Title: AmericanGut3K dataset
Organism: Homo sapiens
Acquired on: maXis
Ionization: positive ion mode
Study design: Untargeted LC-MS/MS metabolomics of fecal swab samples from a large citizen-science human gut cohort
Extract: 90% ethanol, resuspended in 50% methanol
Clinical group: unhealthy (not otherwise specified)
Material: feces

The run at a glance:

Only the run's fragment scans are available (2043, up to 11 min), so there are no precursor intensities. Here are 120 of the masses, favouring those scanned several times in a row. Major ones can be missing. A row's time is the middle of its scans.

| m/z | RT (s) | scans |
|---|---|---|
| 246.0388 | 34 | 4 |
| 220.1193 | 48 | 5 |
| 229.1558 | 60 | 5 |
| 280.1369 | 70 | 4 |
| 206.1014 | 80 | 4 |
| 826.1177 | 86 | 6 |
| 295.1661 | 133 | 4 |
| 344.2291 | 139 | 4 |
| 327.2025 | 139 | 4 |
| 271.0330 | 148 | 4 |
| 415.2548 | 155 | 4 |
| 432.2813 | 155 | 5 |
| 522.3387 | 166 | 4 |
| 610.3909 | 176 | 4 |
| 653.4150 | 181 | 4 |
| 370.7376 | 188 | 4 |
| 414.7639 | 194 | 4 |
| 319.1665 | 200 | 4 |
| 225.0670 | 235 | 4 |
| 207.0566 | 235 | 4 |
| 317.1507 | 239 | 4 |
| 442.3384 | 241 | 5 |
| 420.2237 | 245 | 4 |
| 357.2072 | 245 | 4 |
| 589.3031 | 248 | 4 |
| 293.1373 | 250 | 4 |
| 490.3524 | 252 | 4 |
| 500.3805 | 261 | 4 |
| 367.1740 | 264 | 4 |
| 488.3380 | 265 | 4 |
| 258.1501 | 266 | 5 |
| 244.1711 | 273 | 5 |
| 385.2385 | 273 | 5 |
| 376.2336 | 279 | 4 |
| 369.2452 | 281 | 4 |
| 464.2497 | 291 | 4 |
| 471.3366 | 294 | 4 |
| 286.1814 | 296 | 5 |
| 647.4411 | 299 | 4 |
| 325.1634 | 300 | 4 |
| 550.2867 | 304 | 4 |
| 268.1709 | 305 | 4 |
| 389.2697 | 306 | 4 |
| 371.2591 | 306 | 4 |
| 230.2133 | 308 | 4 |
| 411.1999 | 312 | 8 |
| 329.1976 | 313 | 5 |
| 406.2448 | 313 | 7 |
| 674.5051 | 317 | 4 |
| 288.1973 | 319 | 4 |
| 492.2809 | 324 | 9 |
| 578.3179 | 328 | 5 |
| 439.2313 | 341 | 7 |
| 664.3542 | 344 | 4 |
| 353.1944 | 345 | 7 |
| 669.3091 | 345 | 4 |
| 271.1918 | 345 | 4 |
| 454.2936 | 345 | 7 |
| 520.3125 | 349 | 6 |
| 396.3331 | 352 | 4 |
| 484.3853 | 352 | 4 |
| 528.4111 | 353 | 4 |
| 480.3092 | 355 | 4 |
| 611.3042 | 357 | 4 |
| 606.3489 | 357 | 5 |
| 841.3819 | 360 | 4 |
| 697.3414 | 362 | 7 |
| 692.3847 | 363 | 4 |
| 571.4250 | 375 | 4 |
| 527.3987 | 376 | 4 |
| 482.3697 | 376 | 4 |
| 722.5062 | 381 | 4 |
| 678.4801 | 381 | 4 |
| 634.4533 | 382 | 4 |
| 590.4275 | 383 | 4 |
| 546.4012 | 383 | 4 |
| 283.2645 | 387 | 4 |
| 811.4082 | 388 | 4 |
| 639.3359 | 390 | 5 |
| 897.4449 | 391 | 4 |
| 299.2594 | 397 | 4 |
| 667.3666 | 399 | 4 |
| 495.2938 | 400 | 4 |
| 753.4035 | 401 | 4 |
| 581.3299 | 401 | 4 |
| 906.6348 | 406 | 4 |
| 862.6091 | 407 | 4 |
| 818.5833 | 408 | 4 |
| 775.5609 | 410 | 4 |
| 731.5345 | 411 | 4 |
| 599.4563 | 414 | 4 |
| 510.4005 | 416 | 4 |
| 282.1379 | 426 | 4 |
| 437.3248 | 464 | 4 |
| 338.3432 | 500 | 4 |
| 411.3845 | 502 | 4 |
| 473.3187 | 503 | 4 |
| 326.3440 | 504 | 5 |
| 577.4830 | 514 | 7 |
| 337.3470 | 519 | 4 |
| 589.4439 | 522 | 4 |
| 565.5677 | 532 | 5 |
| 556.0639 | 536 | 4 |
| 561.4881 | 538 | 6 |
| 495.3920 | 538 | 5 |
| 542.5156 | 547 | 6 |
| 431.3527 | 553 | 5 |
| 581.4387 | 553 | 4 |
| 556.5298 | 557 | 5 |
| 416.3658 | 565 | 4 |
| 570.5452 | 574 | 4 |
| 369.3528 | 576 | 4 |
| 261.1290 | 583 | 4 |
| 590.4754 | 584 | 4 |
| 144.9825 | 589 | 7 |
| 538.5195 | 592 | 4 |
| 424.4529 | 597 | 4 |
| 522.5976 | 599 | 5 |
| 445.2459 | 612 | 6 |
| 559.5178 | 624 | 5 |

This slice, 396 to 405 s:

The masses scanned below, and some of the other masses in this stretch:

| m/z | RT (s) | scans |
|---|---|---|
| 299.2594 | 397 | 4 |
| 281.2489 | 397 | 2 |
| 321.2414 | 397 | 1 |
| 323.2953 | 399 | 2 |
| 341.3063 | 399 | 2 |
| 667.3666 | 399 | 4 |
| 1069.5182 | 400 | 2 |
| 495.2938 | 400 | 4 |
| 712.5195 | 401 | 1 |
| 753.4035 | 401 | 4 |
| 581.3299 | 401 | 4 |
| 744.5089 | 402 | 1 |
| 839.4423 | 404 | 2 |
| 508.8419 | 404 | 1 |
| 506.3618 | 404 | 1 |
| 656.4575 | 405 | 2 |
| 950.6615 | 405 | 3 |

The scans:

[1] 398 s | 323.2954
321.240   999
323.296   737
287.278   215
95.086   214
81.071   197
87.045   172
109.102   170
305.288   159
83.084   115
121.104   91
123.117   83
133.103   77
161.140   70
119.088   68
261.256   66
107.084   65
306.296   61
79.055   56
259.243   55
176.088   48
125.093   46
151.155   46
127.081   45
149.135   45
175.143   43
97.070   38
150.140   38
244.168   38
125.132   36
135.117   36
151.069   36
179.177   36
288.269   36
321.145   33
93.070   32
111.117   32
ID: Composition C21H39O2+; not identified further. This scan alone may not settle the call.

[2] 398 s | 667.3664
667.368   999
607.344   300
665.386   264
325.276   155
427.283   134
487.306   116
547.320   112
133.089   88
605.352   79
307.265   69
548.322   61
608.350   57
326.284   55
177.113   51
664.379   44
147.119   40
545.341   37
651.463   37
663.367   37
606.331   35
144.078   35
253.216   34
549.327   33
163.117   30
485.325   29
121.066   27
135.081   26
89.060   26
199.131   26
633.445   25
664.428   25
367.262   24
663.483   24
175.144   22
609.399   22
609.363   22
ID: Precursor loses C2H4O2 to 607.344, C6H12O6 to 487.306. Low-mass fragments fit 147.119 C11H15+, 121.066 C8H9O+, 89.060 C4H9O2+.

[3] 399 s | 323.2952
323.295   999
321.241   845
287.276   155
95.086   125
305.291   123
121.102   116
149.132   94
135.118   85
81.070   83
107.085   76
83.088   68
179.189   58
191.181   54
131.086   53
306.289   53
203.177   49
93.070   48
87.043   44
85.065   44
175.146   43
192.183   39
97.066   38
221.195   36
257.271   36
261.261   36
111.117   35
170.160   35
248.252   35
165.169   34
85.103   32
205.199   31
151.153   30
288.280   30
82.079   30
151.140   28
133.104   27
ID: Composition C21H39O2+; not identified further. This scan alone may not settle the call.

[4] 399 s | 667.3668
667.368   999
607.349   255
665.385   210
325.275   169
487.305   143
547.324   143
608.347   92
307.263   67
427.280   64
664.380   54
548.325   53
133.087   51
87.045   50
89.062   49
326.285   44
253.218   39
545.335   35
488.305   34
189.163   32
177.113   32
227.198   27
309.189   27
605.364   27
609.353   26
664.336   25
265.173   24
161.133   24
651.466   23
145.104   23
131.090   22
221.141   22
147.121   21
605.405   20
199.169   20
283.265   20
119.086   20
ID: Precursor loses C2H4O2 to 607.349, C6H12O6 to 487.305. Low-mass fragments fit 119.086 C9H11+, 89.062 C4H9O2+, 87.045 C4H7O2+.

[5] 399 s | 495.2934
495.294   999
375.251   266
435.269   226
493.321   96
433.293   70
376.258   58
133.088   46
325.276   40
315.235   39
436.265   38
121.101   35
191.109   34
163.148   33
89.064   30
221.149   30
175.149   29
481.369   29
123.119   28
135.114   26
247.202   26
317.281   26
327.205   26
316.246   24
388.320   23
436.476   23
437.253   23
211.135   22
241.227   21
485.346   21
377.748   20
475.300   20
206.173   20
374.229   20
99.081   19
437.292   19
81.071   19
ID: Best ion formula, uncertain: C25H44NaO8+. This scan alone may not settle the call. (p = 0.77).
Peak formulas, by exact mass: 81.071 = C6H9+; 99.081 = C6H11O+; 123.119 = C9H15+; 163.148 = C12H19+; 175.149 = C13H19+; 191.109 = C12H15O2+; 211.135 = C12H19O3+; 327.205 = C14H31O8+; 375.251 = C21H36NaO4+; 433.293 = C24H42NaO5+ loss of CH2O3; 437.253 = C22H38NaO7+ loss of C3H6O; 495.294 = C25H44NaO8+ (precursor)

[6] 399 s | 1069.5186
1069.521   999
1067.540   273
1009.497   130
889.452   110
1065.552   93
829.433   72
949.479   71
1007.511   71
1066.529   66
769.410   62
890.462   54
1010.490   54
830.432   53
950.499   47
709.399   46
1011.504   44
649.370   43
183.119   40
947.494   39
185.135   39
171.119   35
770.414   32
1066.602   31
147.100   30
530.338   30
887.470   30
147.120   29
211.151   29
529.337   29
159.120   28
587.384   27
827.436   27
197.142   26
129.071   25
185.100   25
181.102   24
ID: Best ion formula, uncertain: C51H82NaO22+. This scan alone may not settle the call. (p = 0.80).
Peak formulas, by exact mass: 129.071 = C10H9+; 171.119 = C13H15+; 181.102 = C14H13+; 183.119 = C14H15+; 211.151 = C16H19+; 649.370 = C28H57O16+; 1009.497 = C49H78NaO20+ loss of C2H4O2; 1069.521 = C51H82NaO22+ (precursor)

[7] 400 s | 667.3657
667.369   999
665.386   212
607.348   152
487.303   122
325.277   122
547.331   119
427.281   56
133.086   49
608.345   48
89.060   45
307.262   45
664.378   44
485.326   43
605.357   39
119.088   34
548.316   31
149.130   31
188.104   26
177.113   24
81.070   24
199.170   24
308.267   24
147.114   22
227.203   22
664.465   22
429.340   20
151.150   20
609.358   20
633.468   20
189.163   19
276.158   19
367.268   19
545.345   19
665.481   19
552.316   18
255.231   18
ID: Precursor loses C2H4O2 to 607.348, C6H12O6 to 487.303. Low-mass fragments fit 151.150 C11H19+, 119.088 C9H11+, 89.060 C4H9O2+.

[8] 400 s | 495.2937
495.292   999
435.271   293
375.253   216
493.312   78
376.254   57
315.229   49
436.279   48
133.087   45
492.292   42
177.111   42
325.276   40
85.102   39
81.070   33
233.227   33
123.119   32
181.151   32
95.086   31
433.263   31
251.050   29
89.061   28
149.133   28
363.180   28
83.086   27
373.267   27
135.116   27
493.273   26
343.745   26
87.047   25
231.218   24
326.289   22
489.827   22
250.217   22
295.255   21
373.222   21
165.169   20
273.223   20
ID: Composition C25H44NaO8+; not identified further. This scan alone may not settle the call.

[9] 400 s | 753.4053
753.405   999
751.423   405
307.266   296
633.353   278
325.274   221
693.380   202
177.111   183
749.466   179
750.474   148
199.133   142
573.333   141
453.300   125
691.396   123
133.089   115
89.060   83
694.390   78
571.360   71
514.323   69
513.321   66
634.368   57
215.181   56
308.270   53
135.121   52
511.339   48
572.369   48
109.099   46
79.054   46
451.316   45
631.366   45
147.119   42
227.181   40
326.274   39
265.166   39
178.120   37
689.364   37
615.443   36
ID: Low-mass fragments fit 147.119 C11H15+, 89.060 C4H9O2+, 79.054 C6H7+.

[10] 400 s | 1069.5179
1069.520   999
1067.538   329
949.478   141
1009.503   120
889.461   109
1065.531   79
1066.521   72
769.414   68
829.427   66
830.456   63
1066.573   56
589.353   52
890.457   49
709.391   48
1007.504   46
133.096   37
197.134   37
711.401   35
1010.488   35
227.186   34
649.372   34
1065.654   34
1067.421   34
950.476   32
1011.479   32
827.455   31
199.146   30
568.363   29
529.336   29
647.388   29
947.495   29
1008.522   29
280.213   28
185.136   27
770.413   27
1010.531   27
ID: Best ion formula, uncertain: C51H82NaO22+. This scan alone may not settle the call. (p = 0.77).
Peak formulas, by exact mass: 197.134 = C15H17+; 589.353 = C35H50NaO6+; 889.461 = C45H70NaO16+; 1009.503 = C49H78NaO20+ loss of C2H4O2; 1069.520 = C51H82NaO22+ (precursor)

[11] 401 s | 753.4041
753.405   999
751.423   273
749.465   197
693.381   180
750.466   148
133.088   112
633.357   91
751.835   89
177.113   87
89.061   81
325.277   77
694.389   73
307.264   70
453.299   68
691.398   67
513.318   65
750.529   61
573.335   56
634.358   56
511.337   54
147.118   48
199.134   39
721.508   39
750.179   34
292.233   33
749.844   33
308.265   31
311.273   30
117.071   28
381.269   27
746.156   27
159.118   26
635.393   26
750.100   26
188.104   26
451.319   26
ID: Precursor loses C2H4O2 to 693.381. Low-mass fragments fit 159.118 C12H15+, 147.118 C11H15+, 117.071 C9H9+, 89.061 C4H9O2+.

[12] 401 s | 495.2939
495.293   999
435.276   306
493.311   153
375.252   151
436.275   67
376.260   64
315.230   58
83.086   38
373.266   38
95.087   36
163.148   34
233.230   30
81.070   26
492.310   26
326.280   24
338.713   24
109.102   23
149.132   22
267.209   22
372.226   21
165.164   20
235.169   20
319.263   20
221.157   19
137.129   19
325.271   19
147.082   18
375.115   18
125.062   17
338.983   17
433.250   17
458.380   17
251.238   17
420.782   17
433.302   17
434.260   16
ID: Best ion formula, uncertain: C25H44NaO8+. This scan alone may not settle the call. (p = 0.76).
Peak formulas, by exact mass: 81.070 = C6H9+; 83.086 = C6H11+; 95.087 = C7H11+; 109.102 = C8H13+; 147.082 = C10H11O+; 165.164 = C12H21+; 315.230 = C19H32NaO2+; 319.263 = C19H36NaO2+; 375.252 = C21H36NaO4+; 495.293 = C25H44NaO8+ (precursor)

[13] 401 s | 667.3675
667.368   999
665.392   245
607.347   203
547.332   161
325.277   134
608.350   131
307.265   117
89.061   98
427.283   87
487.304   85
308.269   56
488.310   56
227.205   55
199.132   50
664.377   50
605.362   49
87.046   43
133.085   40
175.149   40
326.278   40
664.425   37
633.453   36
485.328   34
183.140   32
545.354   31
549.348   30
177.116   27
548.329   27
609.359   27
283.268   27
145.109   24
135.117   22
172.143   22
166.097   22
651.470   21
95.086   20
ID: Precursor loses C2H4O2 to 607.347, C6H12O6 to 487.304. Low-mass fragments fit 145.109 C5H13N4O+, 95.086 C7H11+, 89.061 C4H9O2+.

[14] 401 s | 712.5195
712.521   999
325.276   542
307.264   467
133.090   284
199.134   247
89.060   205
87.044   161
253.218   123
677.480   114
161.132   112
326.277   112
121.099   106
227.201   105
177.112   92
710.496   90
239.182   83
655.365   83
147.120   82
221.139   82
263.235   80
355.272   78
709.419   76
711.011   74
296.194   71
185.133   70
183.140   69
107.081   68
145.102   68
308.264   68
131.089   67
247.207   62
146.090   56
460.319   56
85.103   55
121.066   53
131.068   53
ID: Best ion formula, uncertain: C36H74NO12+. (p = 0.74).
Peak formulas, by exact mass: 85.103 = C6H13+; 87.044 = C4H7O2+; 89.060 = C4H9O2+; 121.066 = C8H9O+; 145.102 = C11H13+; 177.112 = C8H17O4+; 183.140 = C11H19O2+; 185.133 = C14H17+; 199.134 = C11H19O3+; 221.139 = C10H21O5+; 227.201 = C14H27O2+; 239.182 = C18H23+; 247.207 = C17H27O+; 253.218 = C16H29O2+; 307.264 = C20H35O2+; 325.276 = C20H37O3+; 712.521 = C36H74NO12+ (precursor)

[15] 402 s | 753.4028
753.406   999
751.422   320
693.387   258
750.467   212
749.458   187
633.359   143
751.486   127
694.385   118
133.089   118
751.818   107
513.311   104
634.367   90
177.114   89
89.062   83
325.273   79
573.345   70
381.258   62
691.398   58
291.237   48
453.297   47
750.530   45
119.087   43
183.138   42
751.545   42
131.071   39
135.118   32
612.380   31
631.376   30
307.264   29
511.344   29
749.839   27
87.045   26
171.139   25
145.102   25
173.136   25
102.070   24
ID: Precursor loses C2H4O2 to 693.387. Low-mass fragments fit 145.102 C11H13+, 135.118 C10H15+, 119.087 C9H11+, 87.045 C4H7O2+.

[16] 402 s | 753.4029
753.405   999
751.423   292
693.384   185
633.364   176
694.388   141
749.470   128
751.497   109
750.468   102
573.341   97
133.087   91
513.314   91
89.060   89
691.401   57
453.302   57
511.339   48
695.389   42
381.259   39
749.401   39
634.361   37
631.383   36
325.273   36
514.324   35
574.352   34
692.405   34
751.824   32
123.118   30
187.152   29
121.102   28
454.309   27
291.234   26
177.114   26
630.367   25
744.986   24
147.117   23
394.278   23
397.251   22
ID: Precursor loses C2H4O2 to 693.384, C6H12O6 to 573.341. Low-mass fragments fit 123.118 C9H15+, 121.102 C9H13+, 89.060 C4H9O2+.

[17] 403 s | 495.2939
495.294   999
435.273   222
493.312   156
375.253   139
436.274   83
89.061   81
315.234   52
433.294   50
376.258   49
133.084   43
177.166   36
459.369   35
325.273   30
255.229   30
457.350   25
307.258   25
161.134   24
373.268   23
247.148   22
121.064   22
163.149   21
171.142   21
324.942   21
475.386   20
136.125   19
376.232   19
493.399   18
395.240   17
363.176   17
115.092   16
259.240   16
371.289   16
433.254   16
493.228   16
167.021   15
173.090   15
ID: Best ion formula, uncertain: C25H44NaO8+. (p = 0.57).
Peak formulas, by exact mass: 89.061 = C4H9O2+; 121.064 = C6H10NaO+; 161.134 = C12H17+; 163.149 = C12H19+; 167.021 = C4H7O7+; 177.166 = C13H21+; 315.234 = C19H32NaO2+; 325.273 = C18H38NaO3+; 395.240 = C20H36NaO6+; 433.294 = C24H42NaO5+ loss of CH2O3; 435.273 = C23H40NaO6+ loss of C2H4O2; 495.294 = C25H44NaO8+ (precursor)

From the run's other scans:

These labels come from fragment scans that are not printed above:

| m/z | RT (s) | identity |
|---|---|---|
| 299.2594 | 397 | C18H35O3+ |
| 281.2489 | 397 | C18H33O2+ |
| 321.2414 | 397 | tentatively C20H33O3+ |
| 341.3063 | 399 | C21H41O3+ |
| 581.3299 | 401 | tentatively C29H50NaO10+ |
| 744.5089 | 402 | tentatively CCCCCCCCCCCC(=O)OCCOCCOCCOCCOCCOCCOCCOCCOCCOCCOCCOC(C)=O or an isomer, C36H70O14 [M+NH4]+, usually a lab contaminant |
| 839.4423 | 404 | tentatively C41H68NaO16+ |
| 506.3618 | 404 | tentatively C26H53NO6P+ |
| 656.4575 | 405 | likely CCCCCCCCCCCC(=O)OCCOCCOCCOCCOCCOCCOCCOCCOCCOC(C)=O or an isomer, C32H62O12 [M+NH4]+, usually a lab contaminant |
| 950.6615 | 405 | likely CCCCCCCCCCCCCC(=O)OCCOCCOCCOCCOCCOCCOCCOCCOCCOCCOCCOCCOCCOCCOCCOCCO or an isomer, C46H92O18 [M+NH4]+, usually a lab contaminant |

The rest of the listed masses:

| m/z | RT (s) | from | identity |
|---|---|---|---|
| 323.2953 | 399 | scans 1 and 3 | probably C21H39O2+ |
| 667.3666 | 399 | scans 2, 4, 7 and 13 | not assigned |
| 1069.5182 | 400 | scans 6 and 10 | tentatively C51H82NaO22+ |
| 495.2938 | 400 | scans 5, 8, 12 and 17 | tentatively C25H44NaO8+ |
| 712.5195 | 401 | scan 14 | tentatively C36H74NO12+ |
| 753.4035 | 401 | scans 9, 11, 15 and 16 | not assigned |
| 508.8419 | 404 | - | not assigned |